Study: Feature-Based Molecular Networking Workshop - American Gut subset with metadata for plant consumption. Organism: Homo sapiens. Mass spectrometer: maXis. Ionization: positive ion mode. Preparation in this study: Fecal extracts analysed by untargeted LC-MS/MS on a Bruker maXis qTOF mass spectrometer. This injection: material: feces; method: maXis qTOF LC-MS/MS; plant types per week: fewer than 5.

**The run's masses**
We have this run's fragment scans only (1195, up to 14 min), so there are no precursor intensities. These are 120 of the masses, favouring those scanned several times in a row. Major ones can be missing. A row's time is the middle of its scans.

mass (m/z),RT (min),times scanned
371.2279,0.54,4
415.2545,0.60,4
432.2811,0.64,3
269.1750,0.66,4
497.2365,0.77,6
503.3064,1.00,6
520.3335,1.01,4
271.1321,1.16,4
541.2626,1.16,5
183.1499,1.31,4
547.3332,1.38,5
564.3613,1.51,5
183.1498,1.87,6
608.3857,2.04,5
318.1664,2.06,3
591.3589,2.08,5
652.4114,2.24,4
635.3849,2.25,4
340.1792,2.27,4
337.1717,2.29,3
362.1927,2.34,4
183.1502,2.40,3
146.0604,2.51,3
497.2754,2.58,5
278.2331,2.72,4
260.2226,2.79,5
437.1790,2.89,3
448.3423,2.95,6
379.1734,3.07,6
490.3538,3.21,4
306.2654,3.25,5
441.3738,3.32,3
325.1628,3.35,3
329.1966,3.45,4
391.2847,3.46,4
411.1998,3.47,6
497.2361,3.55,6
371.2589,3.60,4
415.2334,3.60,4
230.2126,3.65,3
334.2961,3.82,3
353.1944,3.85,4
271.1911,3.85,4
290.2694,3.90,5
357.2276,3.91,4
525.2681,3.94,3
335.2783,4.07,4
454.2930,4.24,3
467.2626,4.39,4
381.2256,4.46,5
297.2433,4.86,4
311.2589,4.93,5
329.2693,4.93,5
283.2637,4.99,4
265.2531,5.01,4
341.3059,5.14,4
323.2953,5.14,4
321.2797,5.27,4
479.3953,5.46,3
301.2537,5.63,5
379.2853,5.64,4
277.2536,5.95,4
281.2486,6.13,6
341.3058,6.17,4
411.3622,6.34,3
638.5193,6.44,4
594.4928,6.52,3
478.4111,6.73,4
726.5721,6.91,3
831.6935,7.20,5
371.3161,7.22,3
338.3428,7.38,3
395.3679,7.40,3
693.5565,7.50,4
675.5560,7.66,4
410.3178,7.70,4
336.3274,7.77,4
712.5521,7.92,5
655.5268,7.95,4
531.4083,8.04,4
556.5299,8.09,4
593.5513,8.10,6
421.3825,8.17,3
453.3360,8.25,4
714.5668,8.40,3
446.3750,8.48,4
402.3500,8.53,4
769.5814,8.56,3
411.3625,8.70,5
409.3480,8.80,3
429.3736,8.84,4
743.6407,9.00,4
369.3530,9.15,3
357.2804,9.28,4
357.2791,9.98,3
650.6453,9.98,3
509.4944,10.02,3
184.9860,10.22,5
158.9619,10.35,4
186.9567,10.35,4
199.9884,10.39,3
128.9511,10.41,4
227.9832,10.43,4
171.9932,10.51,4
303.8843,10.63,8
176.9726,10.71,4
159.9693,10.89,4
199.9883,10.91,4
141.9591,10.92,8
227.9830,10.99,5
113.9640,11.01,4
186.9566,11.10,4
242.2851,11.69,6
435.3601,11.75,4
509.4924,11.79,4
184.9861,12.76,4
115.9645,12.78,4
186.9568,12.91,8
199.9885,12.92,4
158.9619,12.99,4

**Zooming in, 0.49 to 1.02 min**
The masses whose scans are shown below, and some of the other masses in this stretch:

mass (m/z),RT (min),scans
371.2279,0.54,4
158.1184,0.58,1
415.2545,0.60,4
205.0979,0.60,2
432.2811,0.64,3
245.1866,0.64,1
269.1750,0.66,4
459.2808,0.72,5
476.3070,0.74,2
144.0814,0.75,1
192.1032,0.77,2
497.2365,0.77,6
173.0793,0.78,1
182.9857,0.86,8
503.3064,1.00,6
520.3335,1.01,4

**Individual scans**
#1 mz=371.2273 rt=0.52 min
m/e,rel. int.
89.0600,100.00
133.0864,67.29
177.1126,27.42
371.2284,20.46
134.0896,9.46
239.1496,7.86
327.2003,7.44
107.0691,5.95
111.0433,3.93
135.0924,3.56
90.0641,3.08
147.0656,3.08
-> Likely Octaethylene glycol, OCCOCCOCCOCCOCCOCCOCCOCCO or a close isomer (C16H34O9, [M+H]+). (p = 0.89). Class: Organooxygen compounds.
Peak formulas, by exact mass: m/z 371.2284 precursor | m/z 327.2003 C14H31O8+ loss of C2H4O | m/z 239.1496 C10H23O6+ | m/z 177.1126 C8H17O4+ | m/z 133.0864 C6H13O3+ | m/z 89.0600 C4H9O2+
Candidates for C16H34O9 [M+H]+, with the chance of each: Octaethylene glycol, OCCOCCOCCOCCOCCOCCOCCOCCO: 44% | other: 56%

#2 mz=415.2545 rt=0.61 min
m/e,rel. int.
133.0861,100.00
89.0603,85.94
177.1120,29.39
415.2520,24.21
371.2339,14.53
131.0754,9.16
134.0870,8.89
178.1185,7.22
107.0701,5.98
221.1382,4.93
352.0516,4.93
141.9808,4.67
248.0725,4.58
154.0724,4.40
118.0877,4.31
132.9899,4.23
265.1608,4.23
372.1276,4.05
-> Ion C18H39O10+, likely [M+H]+ of C18H38O10; structure open. (p = 0.94).
Peak formulas, by exact mass: m/z 415.2520 precursor | m/z 221.1382 C10H21O5+ | m/z 177.1120 C8H17O4+ | m/z 133.0861 C6H13O3+ | m/z 107.0701 C4H11O3+ | m/z 89.0603 C4H9O2+

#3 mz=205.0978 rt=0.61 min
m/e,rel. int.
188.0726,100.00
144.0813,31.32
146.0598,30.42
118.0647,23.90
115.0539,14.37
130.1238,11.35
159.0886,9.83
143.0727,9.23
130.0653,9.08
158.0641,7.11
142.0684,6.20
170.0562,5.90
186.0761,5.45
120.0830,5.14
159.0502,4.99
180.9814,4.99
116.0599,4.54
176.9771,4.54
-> Composition C11H13N2O2+; not identified further. A better scan would help confirm this.

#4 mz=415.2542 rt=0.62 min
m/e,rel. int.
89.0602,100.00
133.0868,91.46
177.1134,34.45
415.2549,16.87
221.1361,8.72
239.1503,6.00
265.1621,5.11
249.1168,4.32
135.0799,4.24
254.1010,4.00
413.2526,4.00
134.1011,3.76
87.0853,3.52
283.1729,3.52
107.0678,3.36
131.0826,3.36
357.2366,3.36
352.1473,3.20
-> Ion C18H39O10+, likely [M+H]+ of C18H38O10; structure open. (p = 0.94). Class: Organooxygen compounds.
Peak formulas, by exact mass: m/z 239.1503 C10H23O6+ | m/z 177.1134 C8H17O4+ | m/z 135.0799 C9H11O+ | m/z 133.0868 C6H13O3+ | m/z 89.0602 C4H9O2+

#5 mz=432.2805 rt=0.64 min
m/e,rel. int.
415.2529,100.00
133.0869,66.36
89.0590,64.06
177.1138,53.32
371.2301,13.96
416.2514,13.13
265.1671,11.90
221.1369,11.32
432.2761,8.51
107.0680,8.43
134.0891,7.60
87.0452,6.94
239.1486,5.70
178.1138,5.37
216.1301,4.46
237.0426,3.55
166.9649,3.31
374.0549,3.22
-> Elutes with scan 2, and together they fit one molecule, C18H38O10, as [M+H]+ there and [M+NH4]+ here. Likely Nonaethylene glycol, OCCOCCOCCOCCOCCOCCOCCOCCOCCO or a close isomer (C18H38O10, [M+NH4]+). (p = 0.89).
Peak formulas, by exact mass: m/z 416.2514 C17H38NO10+ loss of CH4 | m/z 415.2529 C18H39O10+ loss of NH3 | m/z 371.2301 C16H35O9+ loss of C2H7NO | m/z 239.1486 C10H23O6+ | m/z 177.1138 C8H17O4+ | m/z 133.0869 C6H13O3+ | m/z 89.0590 C4H9O2+ | m/z 87.0452 C4H7O2+
Candidates for C18H38O10 [M+NH4]+, with the chance of each: Nonaethylene glycol, OCCOCCOCCOCCOCCOCCOCCOCCOCCO: 41% | other: 59%

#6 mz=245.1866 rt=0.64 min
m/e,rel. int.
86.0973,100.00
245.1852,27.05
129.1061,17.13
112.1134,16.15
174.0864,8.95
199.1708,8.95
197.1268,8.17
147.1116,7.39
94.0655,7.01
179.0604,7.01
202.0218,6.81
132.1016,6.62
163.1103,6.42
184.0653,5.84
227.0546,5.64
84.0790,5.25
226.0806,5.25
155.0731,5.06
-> Ion C12H25N2O3+, likely [M+H]+ of C12H24N2O3; structure open. (p = 0.93).
Peak formulas, by exact mass: m/z 245.1852 precursor | m/z 132.1016 C6H14NO2+ | m/z 112.1134 C7H14N+ | m/z 94.0655 C6H8N+ | m/z 86.0973 C5H12N+
Candidates for C12H24N2O3 [M+H]+, with the chance of each: Leucylleucine, CC(C)CC(N)C(=O)NC(CC(C)C)C(=O)O: 22% | H-Leu-Ile-OH, CCC(C)C(NC(=O)C(N)CC(C)C)C(=O)O: 8% | H-Ile-Leu-OH, CCC(C)C(N)C(=O)NC(CC(C)C)C(=O)O: 3% | other: 67%

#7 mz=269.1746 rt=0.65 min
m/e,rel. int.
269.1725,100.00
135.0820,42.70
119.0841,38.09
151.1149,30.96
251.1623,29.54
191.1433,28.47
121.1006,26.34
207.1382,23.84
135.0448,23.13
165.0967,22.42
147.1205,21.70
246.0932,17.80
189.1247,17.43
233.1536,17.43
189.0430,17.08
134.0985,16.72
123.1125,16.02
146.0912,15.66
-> Losses from the precursor: 2 H2O to 233.1536. Low-mass fragments fit 135.0820 C9H11O+. No formula scored well. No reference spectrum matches.

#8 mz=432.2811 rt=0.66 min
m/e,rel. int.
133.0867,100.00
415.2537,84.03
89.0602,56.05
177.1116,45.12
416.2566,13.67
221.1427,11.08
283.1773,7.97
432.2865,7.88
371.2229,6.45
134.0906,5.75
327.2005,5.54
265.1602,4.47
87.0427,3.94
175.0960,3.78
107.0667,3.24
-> Elutes with scan 2, and together they fit one molecule, C18H38O10, as [M+H]+ there and [M+NH4]+ here. Nonaethylene glycol, OCCOCCOCCOCCOCCOCCOCCOCCOCCO or a close isomer (C18H38O10, [M+NH4]+). (p = 0.91).
Peak formulas, by exact mass: m/z 432.2865 precursor | m/z 415.2537 C18H39O10+ loss of NH3 | m/z 327.2005 C14H31O8+ | m/z 283.1773 C12H27O7+ | m/z 221.1427 C13H19NO2+• | m/z 177.1116 C8H17O4+ | m/z 133.0867 C6H13O3+ | m/z 89.0602 C4H9O2+
Candidates for C18H38O10 [M+NH4]+, with the chance of each: Nonaethylene glycol, OCCOCCOCCOCCOCCOCCOCCOCCOCCO: 42% | other: 58%

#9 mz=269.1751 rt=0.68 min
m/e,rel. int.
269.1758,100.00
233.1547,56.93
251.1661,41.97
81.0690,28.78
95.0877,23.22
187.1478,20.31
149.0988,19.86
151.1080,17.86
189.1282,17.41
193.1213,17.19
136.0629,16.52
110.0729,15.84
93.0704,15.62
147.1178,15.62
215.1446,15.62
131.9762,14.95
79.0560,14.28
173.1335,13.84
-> Ion C15H25O4+, likely [M+H]+ of C15H24O4; structure open.

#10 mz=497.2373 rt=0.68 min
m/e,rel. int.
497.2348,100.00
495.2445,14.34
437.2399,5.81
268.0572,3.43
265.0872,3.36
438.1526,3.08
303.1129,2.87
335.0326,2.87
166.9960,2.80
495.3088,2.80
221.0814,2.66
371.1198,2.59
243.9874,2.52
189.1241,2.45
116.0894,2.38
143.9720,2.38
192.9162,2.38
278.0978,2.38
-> Tentative composition C20H42KO11+. Another ion of the same compound would help confirm this.

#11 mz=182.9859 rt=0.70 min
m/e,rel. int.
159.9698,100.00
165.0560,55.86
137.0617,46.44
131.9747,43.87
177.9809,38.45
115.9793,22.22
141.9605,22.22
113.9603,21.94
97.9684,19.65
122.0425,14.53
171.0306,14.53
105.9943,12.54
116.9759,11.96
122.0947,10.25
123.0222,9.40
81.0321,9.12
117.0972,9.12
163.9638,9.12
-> Likely inorganic or metal-containing ion. A better scan would help confirm this. (p = 0.72)

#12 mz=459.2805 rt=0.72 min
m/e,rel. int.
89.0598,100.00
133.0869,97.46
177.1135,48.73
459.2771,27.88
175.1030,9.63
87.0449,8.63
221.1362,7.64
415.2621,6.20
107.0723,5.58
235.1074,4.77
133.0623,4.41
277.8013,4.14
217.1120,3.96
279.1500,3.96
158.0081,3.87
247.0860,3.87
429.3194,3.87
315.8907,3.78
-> Low-mass fragments fit 133.0869 C6H13O3+, 89.0598 C4H9O2+, 87.0449 C4H7O2+. No formula scored well. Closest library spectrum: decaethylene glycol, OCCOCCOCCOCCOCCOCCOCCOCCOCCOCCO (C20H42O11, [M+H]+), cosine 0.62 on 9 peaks; too weak to name it.

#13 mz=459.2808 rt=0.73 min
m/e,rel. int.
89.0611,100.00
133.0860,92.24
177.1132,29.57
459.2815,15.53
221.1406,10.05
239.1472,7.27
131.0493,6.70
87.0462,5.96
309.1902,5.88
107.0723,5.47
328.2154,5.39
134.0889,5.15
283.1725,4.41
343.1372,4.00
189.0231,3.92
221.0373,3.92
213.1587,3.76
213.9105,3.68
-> Likely decaethylene glycol, OCCOCCOCCOCCOCCOCCOCCOCCOCCOCCO or a close isomer (C20H42O11, [M+H]+). (p = 0.82).
Peak formulas, by exact mass: m/z 459.2815 precursor | m/z 309.1902 C14H29O7+ | m/z 221.1406 C10H21O5+ | m/z 177.1132 C8H17O4+ | m/z 133.0860 C6H13O3+ | m/z 131.0493 C9H7O+ | m/z 89.0611 C4H9O2+
Candidates for C20H42O11 [M+H]+, with the chance of each: decaethylene glycol, OCCOCCOCCOCCOCCOCCOCCOCCOCCOCCO: 43% | other: 57%

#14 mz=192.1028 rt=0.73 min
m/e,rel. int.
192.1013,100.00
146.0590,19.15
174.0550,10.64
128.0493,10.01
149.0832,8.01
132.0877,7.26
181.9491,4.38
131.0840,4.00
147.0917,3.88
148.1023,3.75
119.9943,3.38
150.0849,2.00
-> Tentative composition C11H14NO2+.

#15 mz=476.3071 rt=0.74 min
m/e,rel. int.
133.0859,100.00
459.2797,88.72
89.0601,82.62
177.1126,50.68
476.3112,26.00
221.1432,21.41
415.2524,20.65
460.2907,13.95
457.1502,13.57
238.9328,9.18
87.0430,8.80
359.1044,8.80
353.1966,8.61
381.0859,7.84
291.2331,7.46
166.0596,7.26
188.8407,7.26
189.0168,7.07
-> Appears at about the same time as scan 13, and together they fit one molecule, C20H42O11, as [M+H]+ there and [M+NH4]+ here. The ion is then C20H46NO11+.
Peak formulas, by exact mass: m/z 476.3112 precursor | m/z 459.2797 C20H43O11+ loss of NH3 | m/z 415.2524 C18H39O10+ loss of C2H7NO | m/z 221.1432 C13H19NO2+• | m/z 177.1126 C8H17O4+ | m/z 133.0859 C6H13O3+ | m/z 89.0601 C4H9O2+

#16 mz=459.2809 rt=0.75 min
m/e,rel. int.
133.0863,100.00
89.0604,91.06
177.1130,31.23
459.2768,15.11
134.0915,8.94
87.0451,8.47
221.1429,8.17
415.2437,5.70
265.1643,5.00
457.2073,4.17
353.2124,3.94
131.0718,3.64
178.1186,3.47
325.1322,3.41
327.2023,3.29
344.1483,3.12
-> C20H42O11, [M+H]+: decaethylene glycol or an isomer (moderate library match). OCCOCCOCCOCCOCCOCCOCCOCCOCCOCCO.
Peak formulas, by exact mass: m/z 459.2768 precursor | m/z 327.2023 C14H31O8+ | m/z 265.1643 C12H25O6+ | m/z 177.1130 C8H17O4+ | m/z 133.0863 C6H13O3+ | m/z 131.0718 C6H11O3+ | m/z 89.0604 C4H9O2+ | m/z 87.0451 C4H7O2+

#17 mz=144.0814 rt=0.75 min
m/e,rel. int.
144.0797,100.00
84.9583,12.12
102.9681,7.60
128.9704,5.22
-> Tentative composition C10H10N+.

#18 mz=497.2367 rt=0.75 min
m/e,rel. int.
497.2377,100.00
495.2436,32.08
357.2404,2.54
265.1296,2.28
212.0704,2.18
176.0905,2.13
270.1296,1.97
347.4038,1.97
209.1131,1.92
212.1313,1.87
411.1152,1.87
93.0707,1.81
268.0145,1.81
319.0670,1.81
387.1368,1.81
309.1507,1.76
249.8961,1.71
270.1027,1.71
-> Comes out with scan 13, and together they fit one molecule, C20H42O11, as [M+H]+ there and [M+K]+ here. That would make the ion C20H42KO11+.

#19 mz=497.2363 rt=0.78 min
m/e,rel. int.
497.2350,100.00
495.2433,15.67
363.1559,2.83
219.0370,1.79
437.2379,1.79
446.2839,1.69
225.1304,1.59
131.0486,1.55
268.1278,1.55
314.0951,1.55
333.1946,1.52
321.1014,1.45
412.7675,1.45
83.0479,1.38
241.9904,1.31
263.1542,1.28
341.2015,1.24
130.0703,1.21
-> Comes out with scan 13, and the two masses fit one molecule, C20H42O11, as [M+H]+ there and [M+K]+ here. The ion is then C20H42KO11+.

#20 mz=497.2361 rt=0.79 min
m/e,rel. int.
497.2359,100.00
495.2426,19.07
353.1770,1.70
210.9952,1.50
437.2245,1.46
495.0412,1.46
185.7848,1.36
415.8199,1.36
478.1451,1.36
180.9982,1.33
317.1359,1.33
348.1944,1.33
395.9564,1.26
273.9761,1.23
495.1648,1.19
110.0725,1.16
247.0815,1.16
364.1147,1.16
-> Comes out with scan 13, and together they fit one molecule, C20H42O11, as [M+H]+ there and [M+K]+ here. The ion is then C20H42KO11+.

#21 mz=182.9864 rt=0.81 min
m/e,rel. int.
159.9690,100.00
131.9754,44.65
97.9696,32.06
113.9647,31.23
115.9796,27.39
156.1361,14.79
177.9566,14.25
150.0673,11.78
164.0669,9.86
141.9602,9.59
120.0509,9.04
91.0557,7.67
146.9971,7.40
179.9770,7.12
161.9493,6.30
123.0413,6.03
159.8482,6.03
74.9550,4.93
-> Likely inorganic or metal-containing ion. (p = 0.80)

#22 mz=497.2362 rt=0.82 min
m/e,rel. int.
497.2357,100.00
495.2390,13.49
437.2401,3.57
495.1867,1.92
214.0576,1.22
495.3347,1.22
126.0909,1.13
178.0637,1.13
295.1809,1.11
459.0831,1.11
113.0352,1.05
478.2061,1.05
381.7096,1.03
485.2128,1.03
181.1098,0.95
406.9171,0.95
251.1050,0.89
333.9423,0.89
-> Appears at about the same time as scan 13, and together they fit one molecule, C20H42O11, as [M+H]+ there and [M+K]+ here. So this ion is probably C20H42KO11+.

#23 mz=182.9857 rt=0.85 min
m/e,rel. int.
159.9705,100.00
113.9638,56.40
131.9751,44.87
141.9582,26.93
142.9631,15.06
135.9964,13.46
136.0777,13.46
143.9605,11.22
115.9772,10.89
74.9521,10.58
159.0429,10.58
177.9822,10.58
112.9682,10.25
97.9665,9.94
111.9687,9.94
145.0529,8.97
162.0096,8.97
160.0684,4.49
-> Likely inorganic or metal-containing ion. (p = 0.80)

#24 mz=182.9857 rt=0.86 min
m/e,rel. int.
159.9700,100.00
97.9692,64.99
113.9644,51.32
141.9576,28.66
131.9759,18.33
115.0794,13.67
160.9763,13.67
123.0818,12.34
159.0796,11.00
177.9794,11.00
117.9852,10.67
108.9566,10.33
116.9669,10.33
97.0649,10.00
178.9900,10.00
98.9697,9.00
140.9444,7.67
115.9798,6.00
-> Likely inorganic or metal-containing ion. (p = 0.80)

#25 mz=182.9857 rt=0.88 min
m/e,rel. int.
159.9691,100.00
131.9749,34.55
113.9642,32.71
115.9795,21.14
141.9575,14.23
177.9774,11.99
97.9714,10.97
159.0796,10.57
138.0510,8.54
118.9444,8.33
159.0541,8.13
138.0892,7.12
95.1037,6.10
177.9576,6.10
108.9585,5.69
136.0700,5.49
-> Likely inorganic or metal-containing ion. (p = 0.80)

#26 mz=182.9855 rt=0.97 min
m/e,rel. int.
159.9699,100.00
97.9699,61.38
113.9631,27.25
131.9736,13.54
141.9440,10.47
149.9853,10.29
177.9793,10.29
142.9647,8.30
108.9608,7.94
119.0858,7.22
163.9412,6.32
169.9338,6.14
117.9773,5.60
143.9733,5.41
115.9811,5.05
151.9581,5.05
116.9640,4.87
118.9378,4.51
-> Likely inorganic or metal-containing ion. (p = 0.80)

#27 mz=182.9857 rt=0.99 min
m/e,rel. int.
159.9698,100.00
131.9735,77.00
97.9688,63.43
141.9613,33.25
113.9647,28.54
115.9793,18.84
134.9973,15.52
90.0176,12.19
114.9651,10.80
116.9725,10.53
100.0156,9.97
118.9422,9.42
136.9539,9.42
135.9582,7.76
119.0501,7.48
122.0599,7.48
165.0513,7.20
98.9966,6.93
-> Likely inorganic or metal-containing ion. (p = 0.80)

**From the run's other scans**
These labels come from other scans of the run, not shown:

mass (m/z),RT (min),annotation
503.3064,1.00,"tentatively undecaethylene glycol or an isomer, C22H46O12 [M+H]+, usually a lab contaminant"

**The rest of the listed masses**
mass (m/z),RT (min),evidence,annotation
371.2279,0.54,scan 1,"likely Octaethylene glycol or an isomer, C16H34O9 [M+H]+, usually a lab contaminant"
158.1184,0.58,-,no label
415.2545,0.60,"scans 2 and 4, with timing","probably [M+H]+ of the molecule that gives 432.2811 (likely Nonaethylene glycol or an isomer), usually a lab contaminant"
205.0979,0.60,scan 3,probably C11H13N2O2+
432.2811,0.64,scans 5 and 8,"likely Nonaethylene glycol or an isomer, C18H38O10 [M+NH4]+, usually a lab contaminant"
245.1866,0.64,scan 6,probably C12H24N2O3 [M+H]+
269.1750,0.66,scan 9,probably C15H24O4 [M+H]+
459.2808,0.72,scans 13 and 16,"likely decaethylene glycol or an isomer, C20H42O11 [M+H]+, usually a lab contaminant"
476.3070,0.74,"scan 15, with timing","probably [M+NH4]+ of the molecule that gives 459.2808 (likely decaethylene glycol or an isomer), usually a lab contaminant"
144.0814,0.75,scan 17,tentatively C10H10N+
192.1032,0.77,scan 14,tentatively C11H14NO2+
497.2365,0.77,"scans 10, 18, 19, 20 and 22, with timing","probably [M+K]+ of the molecule that gives 459.2808 (likely decaethylene glycol or an isomer), usually a lab contaminant"
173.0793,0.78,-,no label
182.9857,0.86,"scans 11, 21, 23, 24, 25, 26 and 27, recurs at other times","probably an inorganic or metal-containing ion (perhaps background, or a peak's tail)"
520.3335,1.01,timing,"probably [M+NH4]+ of the molecule that gives 503.3064 (tentatively undecaethylene glycol or an isomer), usually a lab contaminant"

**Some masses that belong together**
- At 0.64 min, 2 masses probably come from one molecule, likely Nonaethylene glycol or an isomer (C18H38O10), usually a lab contaminant: 432.2811 [M+NH4]+ and 415.2545 [M+H]+.
- At 0.72 min, 3 masses probably come from one molecule, likely decaethylene glycol or an isomer (C20H42O11), usually a lab contaminant: 459.2808 [M+H]+, 476.3070 [M+NH4]+ and 497.2365 [M+K]+.
- At 1.00 min, 2 masses probably come from one molecule, tentatively undecaethylene glycol or an isomer (C22H46O12), usually a lab contaminant: 503.3064 [M+H]+ and 520.3335 [M+NH4]+.